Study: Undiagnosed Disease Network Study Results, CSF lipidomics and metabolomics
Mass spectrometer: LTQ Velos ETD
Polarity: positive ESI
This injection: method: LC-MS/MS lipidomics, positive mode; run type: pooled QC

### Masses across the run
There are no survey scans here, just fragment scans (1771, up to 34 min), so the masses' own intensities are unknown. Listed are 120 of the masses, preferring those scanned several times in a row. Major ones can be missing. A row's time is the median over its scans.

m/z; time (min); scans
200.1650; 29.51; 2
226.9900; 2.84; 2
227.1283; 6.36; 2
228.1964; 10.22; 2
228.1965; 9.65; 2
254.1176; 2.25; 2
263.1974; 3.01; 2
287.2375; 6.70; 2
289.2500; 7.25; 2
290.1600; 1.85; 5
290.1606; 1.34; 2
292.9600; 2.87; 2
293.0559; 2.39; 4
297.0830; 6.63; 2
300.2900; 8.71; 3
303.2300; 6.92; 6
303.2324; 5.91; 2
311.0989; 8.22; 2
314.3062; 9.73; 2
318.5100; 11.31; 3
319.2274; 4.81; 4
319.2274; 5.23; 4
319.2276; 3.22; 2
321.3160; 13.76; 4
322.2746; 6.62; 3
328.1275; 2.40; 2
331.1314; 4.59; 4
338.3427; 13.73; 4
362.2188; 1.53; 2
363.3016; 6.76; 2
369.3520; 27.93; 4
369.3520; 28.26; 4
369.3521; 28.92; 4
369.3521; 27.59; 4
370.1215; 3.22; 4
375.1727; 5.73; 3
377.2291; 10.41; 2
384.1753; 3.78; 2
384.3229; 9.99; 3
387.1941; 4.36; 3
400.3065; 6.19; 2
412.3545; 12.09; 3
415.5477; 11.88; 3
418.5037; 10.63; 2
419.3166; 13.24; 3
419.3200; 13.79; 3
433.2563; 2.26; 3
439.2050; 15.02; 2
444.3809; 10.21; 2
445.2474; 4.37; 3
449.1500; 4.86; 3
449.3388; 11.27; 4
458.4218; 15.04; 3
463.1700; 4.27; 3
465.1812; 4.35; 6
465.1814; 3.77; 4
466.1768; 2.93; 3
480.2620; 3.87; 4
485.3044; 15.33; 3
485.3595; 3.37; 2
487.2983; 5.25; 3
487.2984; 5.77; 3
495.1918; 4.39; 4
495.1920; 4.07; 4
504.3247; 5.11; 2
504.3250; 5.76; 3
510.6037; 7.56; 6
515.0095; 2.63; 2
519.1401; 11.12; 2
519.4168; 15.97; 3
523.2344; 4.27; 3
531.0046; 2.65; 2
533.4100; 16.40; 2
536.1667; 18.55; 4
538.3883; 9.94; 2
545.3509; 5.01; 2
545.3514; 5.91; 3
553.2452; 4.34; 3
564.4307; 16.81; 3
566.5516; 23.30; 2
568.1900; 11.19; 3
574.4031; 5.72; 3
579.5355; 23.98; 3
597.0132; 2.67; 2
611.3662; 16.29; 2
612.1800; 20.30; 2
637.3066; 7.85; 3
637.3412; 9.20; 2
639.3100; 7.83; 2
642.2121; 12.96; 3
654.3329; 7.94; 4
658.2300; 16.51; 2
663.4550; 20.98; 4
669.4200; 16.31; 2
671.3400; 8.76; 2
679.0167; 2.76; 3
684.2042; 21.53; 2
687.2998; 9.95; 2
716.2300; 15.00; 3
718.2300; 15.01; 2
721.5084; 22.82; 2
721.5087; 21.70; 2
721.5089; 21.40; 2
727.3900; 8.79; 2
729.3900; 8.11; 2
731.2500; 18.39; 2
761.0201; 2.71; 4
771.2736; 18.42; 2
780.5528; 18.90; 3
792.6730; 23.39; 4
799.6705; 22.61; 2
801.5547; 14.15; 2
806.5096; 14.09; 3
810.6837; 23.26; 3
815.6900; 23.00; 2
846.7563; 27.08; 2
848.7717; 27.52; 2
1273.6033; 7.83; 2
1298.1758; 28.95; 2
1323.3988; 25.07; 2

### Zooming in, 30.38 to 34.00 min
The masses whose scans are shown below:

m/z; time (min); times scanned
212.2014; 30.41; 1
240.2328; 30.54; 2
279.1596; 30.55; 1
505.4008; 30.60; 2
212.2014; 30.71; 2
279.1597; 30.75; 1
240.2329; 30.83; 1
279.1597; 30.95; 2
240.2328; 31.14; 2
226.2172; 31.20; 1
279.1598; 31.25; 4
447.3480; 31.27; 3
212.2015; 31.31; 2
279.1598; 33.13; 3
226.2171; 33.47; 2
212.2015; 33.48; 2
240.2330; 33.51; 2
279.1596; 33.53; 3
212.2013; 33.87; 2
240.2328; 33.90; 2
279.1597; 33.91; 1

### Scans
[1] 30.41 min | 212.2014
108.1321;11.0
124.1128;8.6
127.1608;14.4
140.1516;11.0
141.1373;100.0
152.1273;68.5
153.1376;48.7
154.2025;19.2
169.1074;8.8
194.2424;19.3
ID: Best ion formula, uncertain: C13H26NO+. A better scan would help confirm this.

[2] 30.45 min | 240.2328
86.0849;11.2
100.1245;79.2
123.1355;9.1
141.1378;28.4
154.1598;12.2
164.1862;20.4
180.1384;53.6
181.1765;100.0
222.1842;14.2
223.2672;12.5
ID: Best ion formula, uncertain: C15H30NO+. A better scan would help confirm this.

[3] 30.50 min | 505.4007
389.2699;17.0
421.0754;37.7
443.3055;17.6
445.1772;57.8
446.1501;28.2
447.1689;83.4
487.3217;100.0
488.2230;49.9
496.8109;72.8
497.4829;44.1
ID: Best ion formula, uncertain: C30H53N2O4+. A better scan would help confirm this.

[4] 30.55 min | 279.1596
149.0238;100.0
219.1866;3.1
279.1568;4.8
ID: C16H23O4+; most likely C16H22O4 as [M+H]+. No structure assigned. (p = 0.78). Class: Benzene and substituted derivatives.
Candidates for C16H22O4 [M+H]+, with the chance of each: Dibutyl phthalate, CCCCOC(=O)c1ccccc1C(=O)OCCCC: 30%; Diisobutyl phthalate, CC(C)COC(=O)c1ccccc1C(=O)OCC(C)C: 7%; Octyl hydrogen phthalate, CCCCCCCCOC(=O)c1ccccc1C(=O)O: 7%; none of these: 56%
Annotated peaks: 149.0238 = C8H5O3+; 279.1568 = C16H23O4+ precursor

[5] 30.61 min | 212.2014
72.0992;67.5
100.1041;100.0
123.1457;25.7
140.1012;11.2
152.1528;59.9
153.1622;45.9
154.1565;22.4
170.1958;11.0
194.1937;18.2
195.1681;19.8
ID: Best ion formula, uncertain: C13H26NO+.

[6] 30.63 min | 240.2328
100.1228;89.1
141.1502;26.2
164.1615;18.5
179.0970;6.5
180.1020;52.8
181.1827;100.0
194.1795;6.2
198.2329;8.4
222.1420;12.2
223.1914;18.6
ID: Best ion formula, uncertain: C15H30NO+.

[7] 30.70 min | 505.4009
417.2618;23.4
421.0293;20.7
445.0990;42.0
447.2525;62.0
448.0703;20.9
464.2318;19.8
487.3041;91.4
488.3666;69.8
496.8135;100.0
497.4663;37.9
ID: Best ion formula, uncertain: C30H53N2O4+. A better scan would help confirm this. Much of the strong signal is not assigned to this ion.

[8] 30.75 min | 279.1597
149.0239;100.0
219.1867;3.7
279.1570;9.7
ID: C16H23O4+; most likely C16H22O4 as [M+H]+. No structure assigned. (p = 0.82). Class: Benzene and substituted derivatives.
Annotated peaks: 149.0239 = C8H5O3+; 279.1570 = C16H23O4+ precursor

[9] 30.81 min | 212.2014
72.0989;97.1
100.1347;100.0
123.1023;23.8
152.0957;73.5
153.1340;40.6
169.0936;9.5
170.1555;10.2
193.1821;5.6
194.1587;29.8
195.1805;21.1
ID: Best ion formula, uncertain: C13H26NO+. A better scan would help confirm this.

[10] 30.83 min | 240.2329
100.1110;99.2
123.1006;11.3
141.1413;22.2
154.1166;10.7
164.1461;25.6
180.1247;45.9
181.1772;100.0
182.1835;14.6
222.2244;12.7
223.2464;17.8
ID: Best ion formula, uncertain: C15H30NO+. A better scan would help confirm this.

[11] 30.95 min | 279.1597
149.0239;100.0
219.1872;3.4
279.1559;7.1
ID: C16H23O4+; most likely C16H22O4 as [M+H]+. No structure assigned. (p = 0.99). Class: Benzene and substituted derivatives.
Annotated peaks: 149.0239 = C8H5O3+

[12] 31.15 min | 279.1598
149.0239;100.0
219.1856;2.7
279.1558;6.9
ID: C16H23O4+; most likely C16H22O4 as [M+H]+. No structure assigned. (p = 0.75). Class: Benzene and substituted derivatives.
Candidates for C16H22O4 [M+H]+, with the chance of each: Dibutyl phthalate, CCCCOC(=O)c1ccccc1C(=O)OCCCC: 35%; Diisobutyl phthalate, CC(C)COC(=O)c1ccccc1C(=O)OCC(C)C: 8%; Octyl hydrogen phthalate, CCCCCCCCOC(=O)c1ccccc1C(=O)O: 6%; none of these: 51%
Annotated peaks: 149.0239 = C8H5O3+

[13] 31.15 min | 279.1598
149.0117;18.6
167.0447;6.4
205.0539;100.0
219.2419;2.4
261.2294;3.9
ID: Composition C16H23O4+; not identified further. A better scan would help confirm this. Much of the strong signal is not assigned to this ion.

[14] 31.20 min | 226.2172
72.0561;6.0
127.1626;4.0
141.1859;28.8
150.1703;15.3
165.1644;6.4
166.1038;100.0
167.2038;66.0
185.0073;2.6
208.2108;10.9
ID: Small ions: 165.1644 C12H21+.

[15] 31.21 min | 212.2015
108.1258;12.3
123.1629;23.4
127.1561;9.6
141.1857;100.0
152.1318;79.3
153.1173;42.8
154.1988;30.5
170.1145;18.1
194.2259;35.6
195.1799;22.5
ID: Best ion formula, uncertain: C13H26NO+. A better scan would help confirm this.

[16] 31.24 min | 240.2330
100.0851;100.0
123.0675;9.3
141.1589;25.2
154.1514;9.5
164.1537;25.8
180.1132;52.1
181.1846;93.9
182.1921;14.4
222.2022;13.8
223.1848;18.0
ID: Best ion formula, uncertain: C15H30NO+. A better scan would help confirm this.

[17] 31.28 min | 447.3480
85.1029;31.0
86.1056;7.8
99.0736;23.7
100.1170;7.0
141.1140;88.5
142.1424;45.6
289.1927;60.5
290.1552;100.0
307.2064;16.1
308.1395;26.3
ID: Best ion formula, uncertain: C28H47O4+. A better scan would help confirm this. Much of the strong signal is not assigned to this ion.

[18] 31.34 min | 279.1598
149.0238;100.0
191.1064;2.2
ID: C16H23O4+; most likely C16H22O4 as [M+H]+. No structure assigned. (p = 0.83). Class: Benzene and substituted derivatives.
Candidates for C16H22O4 [M+H]+, with the chance of each: Dibutyl phthalate, CCCCOC(=O)c1ccccc1C(=O)OCCCC: 35%; Diisobutyl phthalate, CC(C)COC(=O)c1ccccc1C(=O)OCC(C)C: 6%; Octyl hydrogen phthalate, CCCCCCCCOC(=O)c1ccccc1C(=O)O: 4%; none of these: 55%
Annotated peaks: 149.0238 = C8H5O3+

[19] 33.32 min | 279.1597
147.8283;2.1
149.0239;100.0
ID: C16H23O4+; most likely C16H22O4 as [M+H]+. No structure assigned. (p = 0.80). Class: Benzene and substituted derivatives.
Candidates for C16H22O4 [M+H]+, with the chance of each: Dibutyl phthalate, CCCCOC(=O)c1ccccc1C(=O)OCCCC: 35%; Diisobutyl phthalate, CC(C)COC(=O)c1ccccc1C(=O)OCC(C)C: 7%; Octyl hydrogen phthalate, CCCCCCCCOC(=O)c1ccccc1C(=O)O: 6%; none of these: 52%
Annotated peaks: 149.0239 = C8H5O3+

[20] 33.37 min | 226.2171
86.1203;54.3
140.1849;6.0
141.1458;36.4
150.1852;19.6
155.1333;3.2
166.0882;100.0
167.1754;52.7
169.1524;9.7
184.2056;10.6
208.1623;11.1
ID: Best ion formula, uncertain: C14H28NO+. A better scan would help confirm this.

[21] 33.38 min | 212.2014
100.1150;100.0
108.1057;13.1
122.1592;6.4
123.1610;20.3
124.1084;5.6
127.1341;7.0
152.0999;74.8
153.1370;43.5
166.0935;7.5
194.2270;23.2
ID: Composition C13H26NO+; not identified further. A better scan would help confirm this.

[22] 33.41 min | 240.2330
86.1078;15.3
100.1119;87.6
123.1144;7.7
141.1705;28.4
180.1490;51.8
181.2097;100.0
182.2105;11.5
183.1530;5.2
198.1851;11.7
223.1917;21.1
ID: Best ion formula, uncertain: C15H30NO+. A better scan would help confirm this.

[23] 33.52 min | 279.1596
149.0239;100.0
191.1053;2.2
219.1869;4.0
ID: [M+H]+ of C16H22O4; a weak lead is Dibutyl phthalate, CCCCOC(=O)c1ccccc1C(=O)OCCCC or something close to it. (p = 0.52). Class: Benzene and substituted derivatives.
Annotated peaks: 149.0239 = C8H5O3+

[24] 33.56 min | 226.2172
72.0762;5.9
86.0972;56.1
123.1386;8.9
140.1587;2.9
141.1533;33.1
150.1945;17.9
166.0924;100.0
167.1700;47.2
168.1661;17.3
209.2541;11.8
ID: Best ion formula, uncertain: C14H28NO+. A better scan would help confirm this.

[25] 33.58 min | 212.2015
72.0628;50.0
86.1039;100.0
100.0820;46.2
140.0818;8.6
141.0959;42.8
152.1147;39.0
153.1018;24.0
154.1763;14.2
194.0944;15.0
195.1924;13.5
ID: Best ion formula, uncertain: C13H26NO+. A better scan would help confirm this.

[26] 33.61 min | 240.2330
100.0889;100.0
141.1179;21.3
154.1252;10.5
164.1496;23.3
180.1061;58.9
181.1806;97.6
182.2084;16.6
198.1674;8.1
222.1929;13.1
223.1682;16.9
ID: Best ion formula, uncertain: C15H30NO+. A better scan would help confirm this.

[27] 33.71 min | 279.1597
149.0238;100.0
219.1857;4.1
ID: C16H23O4+; most likely C16H22O4 as [M+H]+. No structure assigned. (p = 0.89). Class: Benzene and substituted derivatives.
Annotated peaks: 149.0238 = C8H5O3+

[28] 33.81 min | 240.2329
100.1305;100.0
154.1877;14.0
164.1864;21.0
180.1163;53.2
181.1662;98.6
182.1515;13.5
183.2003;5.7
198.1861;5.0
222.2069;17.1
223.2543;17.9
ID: Best ion formula, uncertain: C15H30NO+. A better scan would help confirm this.

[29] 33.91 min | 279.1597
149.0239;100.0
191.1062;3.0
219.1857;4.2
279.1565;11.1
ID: C16H23O4+; most likely C16H22O4 as [M+H]+. No structure assigned. (p = 0.85). Class: Benzene and substituted derivatives.
Candidates for C16H22O4 [M+H]+, with the chance of each: Dibutyl phthalate, CCCCOC(=O)c1ccccc1C(=O)OCCCC: 35%; Diisobutyl phthalate, CC(C)COC(=O)c1ccccc1C(=O)OCC(C)C: 7%; Octyl hydrogen phthalate, CCCCCCCCOC(=O)c1ccccc1C(=O)O: 6%; none of these: 52%
Annotated peaks: 149.0239 = C8H5O3+

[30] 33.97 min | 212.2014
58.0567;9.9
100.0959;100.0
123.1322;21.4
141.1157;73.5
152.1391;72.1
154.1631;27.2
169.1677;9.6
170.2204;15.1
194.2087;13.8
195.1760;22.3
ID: Best ion formula, uncertain: C13H26NO+.

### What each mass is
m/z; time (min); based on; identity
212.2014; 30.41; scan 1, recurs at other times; tentatively C13H26NO+ (perhaps background, or a peak's tail)
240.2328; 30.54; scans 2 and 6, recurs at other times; tentatively C15H30NO+ (perhaps background, or a peak's tail)
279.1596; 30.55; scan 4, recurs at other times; probably C16H22O4 [M+H]+ (perhaps background, or a peak's tail)
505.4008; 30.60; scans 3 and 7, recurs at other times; tentatively C30H53N2O4+ (perhaps background, or a peak's tail)
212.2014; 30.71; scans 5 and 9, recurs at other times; tentatively C13H26NO+ (perhaps background, or a peak's tail)
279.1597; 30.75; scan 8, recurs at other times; probably C16H22O4 [M+H]+ (perhaps background, or a peak's tail)
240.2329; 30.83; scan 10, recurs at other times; tentatively C15H30NO+ (perhaps background, or a peak's tail)
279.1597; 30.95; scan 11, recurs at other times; probably C16H22O4 [M+H]+ (perhaps background, or a peak's tail)
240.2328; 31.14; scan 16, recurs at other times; tentatively C15H30NO+ (perhaps background, or a peak's tail)
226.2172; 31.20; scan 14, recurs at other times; unassigned (perhaps background, or a peak's tail)
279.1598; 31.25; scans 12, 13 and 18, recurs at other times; probably C16H22O4 [M+H]+ (perhaps background, or a peak's tail)
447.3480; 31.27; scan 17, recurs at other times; tentatively C28H47O4+ (the spectrum may be mixed) (perhaps background, or a peak's tail)
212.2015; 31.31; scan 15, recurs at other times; tentatively C13H26NO+ (perhaps background, or a peak's tail)
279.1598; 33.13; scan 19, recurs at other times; probably C16H22O4 [M+H]+ (perhaps background, or a peak's tail)
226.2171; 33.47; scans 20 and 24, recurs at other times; tentatively C14H28NO+ (perhaps background, or a peak's tail)
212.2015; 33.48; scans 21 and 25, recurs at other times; probably C13H26NO+ (perhaps background, or a peak's tail)
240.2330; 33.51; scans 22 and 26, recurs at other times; tentatively C15H30NO+ (perhaps background, or a peak's tail)
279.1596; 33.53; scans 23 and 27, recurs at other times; tentatively Dibutyl phthalate or an isomer, C16H22O4 [M+H]+, usually a lab contaminant (perhaps background, or a peak's tail)
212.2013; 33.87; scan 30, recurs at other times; tentatively C13H26NO+ (perhaps background, or a peak's tail)
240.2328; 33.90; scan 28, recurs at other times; tentatively C15H30NO+ (perhaps background, or a peak's tail)
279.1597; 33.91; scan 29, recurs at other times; probably C16H22O4 [M+H]+ (perhaps background, or a peak's tail)